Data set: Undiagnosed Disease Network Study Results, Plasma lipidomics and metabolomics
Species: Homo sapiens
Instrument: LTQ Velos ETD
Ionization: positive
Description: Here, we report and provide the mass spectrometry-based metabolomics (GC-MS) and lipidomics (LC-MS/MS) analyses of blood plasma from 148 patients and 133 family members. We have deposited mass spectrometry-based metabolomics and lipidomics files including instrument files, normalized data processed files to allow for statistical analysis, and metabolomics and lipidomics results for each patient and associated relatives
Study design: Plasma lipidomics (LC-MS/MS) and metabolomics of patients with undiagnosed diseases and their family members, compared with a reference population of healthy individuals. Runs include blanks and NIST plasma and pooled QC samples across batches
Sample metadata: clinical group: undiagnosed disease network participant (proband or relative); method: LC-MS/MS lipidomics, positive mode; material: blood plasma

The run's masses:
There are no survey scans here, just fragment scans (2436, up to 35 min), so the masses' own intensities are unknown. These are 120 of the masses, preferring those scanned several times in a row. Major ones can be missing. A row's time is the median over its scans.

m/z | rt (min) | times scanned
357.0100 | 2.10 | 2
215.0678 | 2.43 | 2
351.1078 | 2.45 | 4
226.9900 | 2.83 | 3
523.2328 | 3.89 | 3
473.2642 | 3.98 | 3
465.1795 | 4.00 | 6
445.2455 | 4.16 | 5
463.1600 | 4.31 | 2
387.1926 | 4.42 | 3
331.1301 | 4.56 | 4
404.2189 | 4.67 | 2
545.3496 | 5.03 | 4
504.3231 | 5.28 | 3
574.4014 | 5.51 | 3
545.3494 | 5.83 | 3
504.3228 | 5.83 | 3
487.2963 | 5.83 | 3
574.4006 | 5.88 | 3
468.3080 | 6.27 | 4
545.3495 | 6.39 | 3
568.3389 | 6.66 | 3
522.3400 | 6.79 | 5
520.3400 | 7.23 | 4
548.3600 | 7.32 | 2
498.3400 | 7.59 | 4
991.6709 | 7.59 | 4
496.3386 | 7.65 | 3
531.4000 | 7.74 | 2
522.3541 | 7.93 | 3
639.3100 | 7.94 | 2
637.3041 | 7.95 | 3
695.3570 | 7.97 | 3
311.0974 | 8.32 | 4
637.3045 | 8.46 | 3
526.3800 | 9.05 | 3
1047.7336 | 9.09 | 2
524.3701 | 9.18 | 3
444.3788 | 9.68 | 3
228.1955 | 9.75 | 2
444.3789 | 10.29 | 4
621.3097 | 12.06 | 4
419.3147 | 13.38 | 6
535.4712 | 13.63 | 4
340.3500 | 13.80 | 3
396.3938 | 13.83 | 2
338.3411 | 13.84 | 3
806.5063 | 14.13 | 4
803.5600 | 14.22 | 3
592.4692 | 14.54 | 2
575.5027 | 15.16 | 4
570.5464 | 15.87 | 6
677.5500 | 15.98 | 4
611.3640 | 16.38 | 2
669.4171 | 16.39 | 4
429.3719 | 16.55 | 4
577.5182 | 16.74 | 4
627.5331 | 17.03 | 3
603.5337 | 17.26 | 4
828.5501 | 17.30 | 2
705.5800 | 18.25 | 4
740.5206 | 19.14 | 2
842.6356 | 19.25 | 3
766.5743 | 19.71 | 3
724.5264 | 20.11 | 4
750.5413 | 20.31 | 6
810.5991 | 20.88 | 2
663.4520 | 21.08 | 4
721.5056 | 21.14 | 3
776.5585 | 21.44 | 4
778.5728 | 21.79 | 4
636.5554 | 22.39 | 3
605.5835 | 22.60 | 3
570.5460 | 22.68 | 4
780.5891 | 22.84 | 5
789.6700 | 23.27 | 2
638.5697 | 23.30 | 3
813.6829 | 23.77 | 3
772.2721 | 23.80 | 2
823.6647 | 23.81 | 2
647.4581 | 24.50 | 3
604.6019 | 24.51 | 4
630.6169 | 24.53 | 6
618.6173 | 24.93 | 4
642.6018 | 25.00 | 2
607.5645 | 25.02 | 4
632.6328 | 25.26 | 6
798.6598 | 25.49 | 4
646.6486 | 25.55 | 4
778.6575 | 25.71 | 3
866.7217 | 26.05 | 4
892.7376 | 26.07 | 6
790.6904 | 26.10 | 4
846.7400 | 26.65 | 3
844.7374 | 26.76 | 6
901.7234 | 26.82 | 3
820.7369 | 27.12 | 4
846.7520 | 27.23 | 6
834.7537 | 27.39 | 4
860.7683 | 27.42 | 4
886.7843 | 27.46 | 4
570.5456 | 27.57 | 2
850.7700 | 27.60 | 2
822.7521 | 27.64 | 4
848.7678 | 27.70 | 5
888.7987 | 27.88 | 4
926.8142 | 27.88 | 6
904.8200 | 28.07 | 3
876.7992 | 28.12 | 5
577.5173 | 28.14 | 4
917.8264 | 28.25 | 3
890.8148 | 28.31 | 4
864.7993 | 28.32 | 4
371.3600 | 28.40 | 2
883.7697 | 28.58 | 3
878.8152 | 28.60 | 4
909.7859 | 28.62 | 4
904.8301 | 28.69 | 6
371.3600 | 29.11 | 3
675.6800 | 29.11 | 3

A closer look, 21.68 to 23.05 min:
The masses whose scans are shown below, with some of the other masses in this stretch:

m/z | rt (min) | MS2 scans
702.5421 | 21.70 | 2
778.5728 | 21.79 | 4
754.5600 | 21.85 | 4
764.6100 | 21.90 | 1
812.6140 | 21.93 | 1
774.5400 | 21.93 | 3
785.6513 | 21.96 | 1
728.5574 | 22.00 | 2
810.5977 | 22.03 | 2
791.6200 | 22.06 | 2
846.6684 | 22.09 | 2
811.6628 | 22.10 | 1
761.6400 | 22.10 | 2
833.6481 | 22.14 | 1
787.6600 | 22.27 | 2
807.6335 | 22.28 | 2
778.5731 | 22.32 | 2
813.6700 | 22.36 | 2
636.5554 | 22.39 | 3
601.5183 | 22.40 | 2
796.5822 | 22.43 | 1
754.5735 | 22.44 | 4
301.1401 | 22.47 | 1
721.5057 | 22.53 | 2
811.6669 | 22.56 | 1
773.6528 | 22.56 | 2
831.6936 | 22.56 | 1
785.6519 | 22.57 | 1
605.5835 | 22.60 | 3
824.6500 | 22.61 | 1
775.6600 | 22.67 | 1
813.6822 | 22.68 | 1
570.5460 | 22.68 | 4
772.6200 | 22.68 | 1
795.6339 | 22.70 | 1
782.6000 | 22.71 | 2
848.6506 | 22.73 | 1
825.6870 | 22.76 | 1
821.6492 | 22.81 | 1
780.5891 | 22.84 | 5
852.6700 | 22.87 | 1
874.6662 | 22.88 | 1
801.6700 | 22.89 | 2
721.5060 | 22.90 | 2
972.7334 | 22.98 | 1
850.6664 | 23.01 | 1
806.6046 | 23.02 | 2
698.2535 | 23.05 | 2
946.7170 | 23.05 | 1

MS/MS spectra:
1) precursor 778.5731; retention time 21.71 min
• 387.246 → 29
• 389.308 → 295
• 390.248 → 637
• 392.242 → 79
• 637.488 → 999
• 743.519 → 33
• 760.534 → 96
The ion is C45H81NO7P+. This scan alone may not settle the call.

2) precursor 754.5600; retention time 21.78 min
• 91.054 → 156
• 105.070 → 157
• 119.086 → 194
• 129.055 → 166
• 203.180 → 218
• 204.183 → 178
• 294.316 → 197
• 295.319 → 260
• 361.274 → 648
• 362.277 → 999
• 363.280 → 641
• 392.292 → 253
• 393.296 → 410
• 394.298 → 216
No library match. No confident formula. By mass alone: 129.055 C6H9O3+, 119.086 C9H11+, 105.070 C8H9+, 91.054 C7H7+.

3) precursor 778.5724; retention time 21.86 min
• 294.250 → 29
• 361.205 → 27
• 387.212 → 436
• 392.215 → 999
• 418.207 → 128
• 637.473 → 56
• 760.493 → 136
Tentative composition C45H81NO7P+.

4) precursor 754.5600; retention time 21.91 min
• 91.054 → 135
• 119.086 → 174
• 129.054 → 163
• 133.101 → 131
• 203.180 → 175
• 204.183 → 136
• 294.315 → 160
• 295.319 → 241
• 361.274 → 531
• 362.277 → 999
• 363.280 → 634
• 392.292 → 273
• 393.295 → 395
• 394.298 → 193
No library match. No confident formula. By mass alone: 133.101 C10H13+, 129.054 C6H9O3+, 119.086 C9H11+, 91.054 C7H7+.

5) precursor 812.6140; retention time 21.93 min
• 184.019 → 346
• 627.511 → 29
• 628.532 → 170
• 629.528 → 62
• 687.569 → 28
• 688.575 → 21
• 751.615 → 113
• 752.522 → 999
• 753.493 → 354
Tentative composition C46H87NO8P+. This scan alone may not settle the call. Much of the strong signal is not assigned to this ion.

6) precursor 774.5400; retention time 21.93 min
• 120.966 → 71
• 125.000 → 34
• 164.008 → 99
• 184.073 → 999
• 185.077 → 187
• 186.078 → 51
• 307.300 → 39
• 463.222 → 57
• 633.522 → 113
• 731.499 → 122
Tentative composition C45H77NO7P+. This scan alone may not settle the call.
Peaks:
- 184.073 C5H15NO4P+
- 463.222 C25H36O6P+
- 731.499 C43H72O7P+ (C2H5N lost)

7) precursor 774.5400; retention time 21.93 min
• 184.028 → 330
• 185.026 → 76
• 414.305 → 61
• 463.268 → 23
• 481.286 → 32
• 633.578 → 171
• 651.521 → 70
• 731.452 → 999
Tentative composition C45H77NO7P+. This scan alone may not settle the call. Much of the strong signal is not assigned to this ion.

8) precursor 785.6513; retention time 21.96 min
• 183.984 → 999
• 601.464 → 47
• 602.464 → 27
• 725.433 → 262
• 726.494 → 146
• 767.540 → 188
Tentative composition C45H90N2O6P+. This scan alone may not settle the call. Much of the strong signal is not assigned to this ion.

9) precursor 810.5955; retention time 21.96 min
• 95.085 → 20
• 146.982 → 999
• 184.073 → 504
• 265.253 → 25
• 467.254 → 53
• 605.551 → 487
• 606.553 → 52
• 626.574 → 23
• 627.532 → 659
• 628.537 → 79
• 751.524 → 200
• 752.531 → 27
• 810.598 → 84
Tentative composition C44H86NNaO8P+. This scan alone may not settle the call.
Peaks:
- 146.982 C2H5NaO4P+
- 467.254 C23H41NaO6P+
- 605.551 C39H73O4+
- 751.524 C41H77NaO8P+ (C3H9N lost)
- 810.598 C44H86NNaO8P+ precursor

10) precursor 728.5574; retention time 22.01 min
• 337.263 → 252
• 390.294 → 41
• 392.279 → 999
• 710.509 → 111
The ion is C41H79NO7P+. Class: Glycerophospholipids. This scan alone may not settle the call.
Peaks:
- 392.279 C23H38NO4+

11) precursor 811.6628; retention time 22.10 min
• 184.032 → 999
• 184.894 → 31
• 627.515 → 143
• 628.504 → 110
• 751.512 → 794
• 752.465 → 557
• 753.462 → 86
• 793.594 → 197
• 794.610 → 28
Tentative composition C47H92N2O6P+. This scan alone may not settle the call. Much of the strong signal is not assigned to this ion.

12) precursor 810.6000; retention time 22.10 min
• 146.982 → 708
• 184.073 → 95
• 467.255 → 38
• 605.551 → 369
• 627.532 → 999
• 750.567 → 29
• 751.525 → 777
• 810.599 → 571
Tentative composition C44H86NNaO8P+. This scan alone may not settle the call.
Peaks:
- 146.982 C2H5NaO4P+
- 605.551 C39H73O4+
- 751.525 C41H77NaO8P+ (C3H9N lost)
- 810.599 C44H86NNaO8P+ precursor

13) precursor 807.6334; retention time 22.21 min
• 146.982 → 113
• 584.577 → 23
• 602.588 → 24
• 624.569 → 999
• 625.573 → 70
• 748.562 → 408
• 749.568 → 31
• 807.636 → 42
A weak lead: SM 40:2;O2, C45H89N2O6P, [M+Na]+.
Peaks:
- 146.982 C2H5NaO4P+
- 748.562 C42H80NNaO6P+ (C3H9N lost)
- 807.636 C45H89N2NaO6P+ precursor

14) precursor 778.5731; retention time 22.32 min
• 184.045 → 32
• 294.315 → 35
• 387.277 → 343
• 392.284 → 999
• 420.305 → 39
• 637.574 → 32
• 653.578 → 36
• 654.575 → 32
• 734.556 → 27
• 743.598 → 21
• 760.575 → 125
The ion is C45H81NO7P+. Class: Glycerophospholipids. This scan alone may not settle the call.
Peaks:
- 387.277 C24H37NO3+•

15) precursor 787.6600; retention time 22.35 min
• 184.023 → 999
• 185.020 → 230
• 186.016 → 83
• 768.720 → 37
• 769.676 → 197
Tentative composition C45H90N2O6P+. The selected precursor is its M+2 isotope peak.

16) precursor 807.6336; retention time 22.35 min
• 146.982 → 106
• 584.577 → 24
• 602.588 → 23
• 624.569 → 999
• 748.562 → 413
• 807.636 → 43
A weak lead: SM 40:2;O2, C45H89N2O6P, [M+Na]+.
Peaks:
- 146.982 C2H5NaO4P+
- 748.562 C42H80NNaO6P+ (C3H9N lost)
- 807.636 C45H89N2NaO6P+ precursor

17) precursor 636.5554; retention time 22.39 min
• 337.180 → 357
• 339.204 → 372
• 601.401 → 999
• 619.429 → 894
The ion is C39H74NO5+. This scan alone may not settle the call. Much of the strong signal is not assigned to this ion.

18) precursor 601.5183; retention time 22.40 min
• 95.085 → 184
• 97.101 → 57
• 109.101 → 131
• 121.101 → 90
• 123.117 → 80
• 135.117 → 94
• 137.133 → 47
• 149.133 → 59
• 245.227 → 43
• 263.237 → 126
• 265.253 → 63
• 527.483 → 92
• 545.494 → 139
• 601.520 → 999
Tentative composition C39H69O4+.
Peaks:
- 95.085 C7H11+
- 97.101 C7H13+
- 109.101 C8H13+
- 121.101 C9H13+
- 123.117 C9H15+
- 135.117 C10H15+
- 137.133 C10H17+
- 149.133 C11H17+
- 245.227 C18H29+
- 263.237 C18H31O+
- 265.253 C18H33O+
- 527.483 C36H63O2+ (C3H6O2 lost)
- 545.494 C36H65O3+ (C3H4O lost)
- 601.520 C39H69O4+ precursor

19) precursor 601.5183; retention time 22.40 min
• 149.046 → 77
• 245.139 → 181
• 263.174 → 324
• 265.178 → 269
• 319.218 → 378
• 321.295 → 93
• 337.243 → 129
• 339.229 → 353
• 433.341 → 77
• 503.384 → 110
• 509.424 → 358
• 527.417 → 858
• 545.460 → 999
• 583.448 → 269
Tentative composition C39H69O4+. Much of the strong signal is not assigned to this ion.

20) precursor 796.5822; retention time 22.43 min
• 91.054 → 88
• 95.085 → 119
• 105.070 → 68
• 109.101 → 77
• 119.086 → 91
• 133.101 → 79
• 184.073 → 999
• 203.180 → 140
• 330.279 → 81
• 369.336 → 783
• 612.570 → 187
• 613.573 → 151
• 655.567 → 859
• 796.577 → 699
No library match. No confident formula. Losses from the precursor: C2H8NO4P to 655.567. By mass alone: 133.101 C10H13+, 119.086 C9H11+, 109.101 C8H13+, 105.070 C8H9+, 95.085 C7H11+, 91.054 C7H7+.

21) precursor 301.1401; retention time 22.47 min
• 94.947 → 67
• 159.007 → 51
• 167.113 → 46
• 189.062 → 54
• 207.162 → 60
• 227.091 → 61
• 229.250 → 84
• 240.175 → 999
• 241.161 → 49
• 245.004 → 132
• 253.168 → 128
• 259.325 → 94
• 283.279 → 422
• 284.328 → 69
Tentative composition C16H22NaO4+. This scan alone may not settle the call.

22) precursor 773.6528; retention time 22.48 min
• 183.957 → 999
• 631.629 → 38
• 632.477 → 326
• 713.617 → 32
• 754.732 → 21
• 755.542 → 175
The ion is C44H90N2O6P+. This scan alone may not settle the call.

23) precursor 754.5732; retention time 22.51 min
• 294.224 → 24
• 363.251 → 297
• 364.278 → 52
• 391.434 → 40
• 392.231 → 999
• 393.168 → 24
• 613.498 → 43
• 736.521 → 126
The ion is C43H81NO7P+. Class: Glycerophospholipids. This scan alone may not settle the call.
Peaks:
- 613.498 C36H70O5P+

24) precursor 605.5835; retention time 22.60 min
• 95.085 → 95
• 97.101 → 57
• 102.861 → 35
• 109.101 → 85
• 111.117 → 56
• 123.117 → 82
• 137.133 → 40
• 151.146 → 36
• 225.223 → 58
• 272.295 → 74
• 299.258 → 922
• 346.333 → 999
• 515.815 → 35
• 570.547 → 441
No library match. No confident formula. Losses from the precursor: H2O + NH3 to 570.547. By mass alone: 123.117 C9H15+, 111.117 C8H15+, 109.101 C8H13+, 97.101 C7H13+, 95.085 C7H11+.

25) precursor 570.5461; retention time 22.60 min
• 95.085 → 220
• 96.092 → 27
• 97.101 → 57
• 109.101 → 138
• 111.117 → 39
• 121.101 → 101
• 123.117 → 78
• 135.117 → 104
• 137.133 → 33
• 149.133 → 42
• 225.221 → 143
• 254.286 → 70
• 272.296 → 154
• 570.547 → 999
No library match. No confident formula. By mass alone: 149.133 C11H17+, 137.133 C10H17+, 135.117 C10H15+, 123.117 C9H15+, 121.101 C9H13+, 111.117 C8H15+, 109.101 C8H13+, 97.101 C7H13+, 95.085 C7H11+.

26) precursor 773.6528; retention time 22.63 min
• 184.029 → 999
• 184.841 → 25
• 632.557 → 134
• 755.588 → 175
Probably PE-Cer 42:1;O2, C44H89N2O6P, as [M+H]+. This scan alone may not settle the call.
Peaks:
- 184.029 C8H9O3P+•

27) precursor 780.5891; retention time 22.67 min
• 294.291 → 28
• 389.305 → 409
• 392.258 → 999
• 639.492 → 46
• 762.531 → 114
Tentative composition C45H83NO7P+.
Peaks:
- 389.305 C25H41O3+
- 392.258 C26H34NO2+

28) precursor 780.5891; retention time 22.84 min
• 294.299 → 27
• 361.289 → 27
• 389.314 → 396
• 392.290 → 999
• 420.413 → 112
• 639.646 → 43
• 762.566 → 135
The ion is C45H83NO7P+. This scan alone may not settle the call.

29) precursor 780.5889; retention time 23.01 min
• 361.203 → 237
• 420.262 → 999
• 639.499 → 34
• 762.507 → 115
The ion is C45H83NO7P+. Class: Glycerophospholipids. This scan alone may not settle the call.

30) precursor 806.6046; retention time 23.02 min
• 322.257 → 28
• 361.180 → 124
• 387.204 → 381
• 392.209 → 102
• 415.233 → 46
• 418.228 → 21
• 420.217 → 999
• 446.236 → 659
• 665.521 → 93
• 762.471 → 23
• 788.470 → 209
The ion is C47H85NO7P+. This scan alone may not settle the call.

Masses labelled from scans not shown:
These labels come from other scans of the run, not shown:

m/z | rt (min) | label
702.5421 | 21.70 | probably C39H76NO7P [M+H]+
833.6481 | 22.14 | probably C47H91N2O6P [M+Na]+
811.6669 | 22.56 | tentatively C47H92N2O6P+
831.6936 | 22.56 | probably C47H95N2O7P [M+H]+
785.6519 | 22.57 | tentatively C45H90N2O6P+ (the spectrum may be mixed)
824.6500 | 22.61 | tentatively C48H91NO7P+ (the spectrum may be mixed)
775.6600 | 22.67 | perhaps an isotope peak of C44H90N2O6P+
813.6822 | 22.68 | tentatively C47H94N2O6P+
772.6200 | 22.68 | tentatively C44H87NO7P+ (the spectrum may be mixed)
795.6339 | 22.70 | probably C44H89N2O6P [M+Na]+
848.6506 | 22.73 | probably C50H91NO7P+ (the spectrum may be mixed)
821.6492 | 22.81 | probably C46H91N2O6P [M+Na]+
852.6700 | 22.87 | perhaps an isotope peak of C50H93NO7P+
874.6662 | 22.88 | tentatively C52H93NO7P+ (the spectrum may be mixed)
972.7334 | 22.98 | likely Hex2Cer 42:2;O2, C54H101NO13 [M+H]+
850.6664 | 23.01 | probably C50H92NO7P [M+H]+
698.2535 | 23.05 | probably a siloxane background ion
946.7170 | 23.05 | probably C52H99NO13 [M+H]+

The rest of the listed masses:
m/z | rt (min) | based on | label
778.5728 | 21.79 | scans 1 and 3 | probably C45H81NO7P+
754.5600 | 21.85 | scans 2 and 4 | unassigned
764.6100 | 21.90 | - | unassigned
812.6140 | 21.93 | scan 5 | tentatively C46H87NO8P+ (the spectrum may be mixed)
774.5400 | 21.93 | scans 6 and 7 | tentatively C45H77NO7P+
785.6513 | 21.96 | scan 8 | tentatively C45H90N2O6P+ (the spectrum may be mixed)
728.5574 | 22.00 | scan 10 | probably C41H79NO7P+
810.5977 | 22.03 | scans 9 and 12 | tentatively C44H86NNaO8P+
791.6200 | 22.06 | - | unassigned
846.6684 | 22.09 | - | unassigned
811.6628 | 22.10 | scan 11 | tentatively C47H92N2O6P+ (the spectrum may be mixed)
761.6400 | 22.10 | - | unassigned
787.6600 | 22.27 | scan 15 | perhaps an isotope peak of C45H90N2O6P+
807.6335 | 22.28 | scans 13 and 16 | tentatively SM 40:2;O2, C45H89N2O6P [M+Na]+
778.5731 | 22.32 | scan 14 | probably C45H81NO7P+
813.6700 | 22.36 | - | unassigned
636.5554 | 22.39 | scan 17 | probably C39H74NO5+ (the spectrum may be mixed)
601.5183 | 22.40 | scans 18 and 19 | tentatively C39H69O4+
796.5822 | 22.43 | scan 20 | unassigned
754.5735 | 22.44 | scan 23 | probably C43H81NO7P+
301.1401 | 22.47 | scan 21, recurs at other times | tentatively C16H22NaO4+ (perhaps background, or a peak's tail)
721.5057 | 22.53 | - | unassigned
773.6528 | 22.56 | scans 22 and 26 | likely PE-Cer 42:1;O2, C44H89N2O6P [M+H]+
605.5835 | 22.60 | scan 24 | unassigned
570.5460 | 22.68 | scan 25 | unassigned
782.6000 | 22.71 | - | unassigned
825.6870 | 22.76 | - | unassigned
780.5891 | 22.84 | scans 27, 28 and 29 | tentatively C45H83NO7P+
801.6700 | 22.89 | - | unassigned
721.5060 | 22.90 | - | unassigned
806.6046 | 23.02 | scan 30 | probably C47H85NO7P+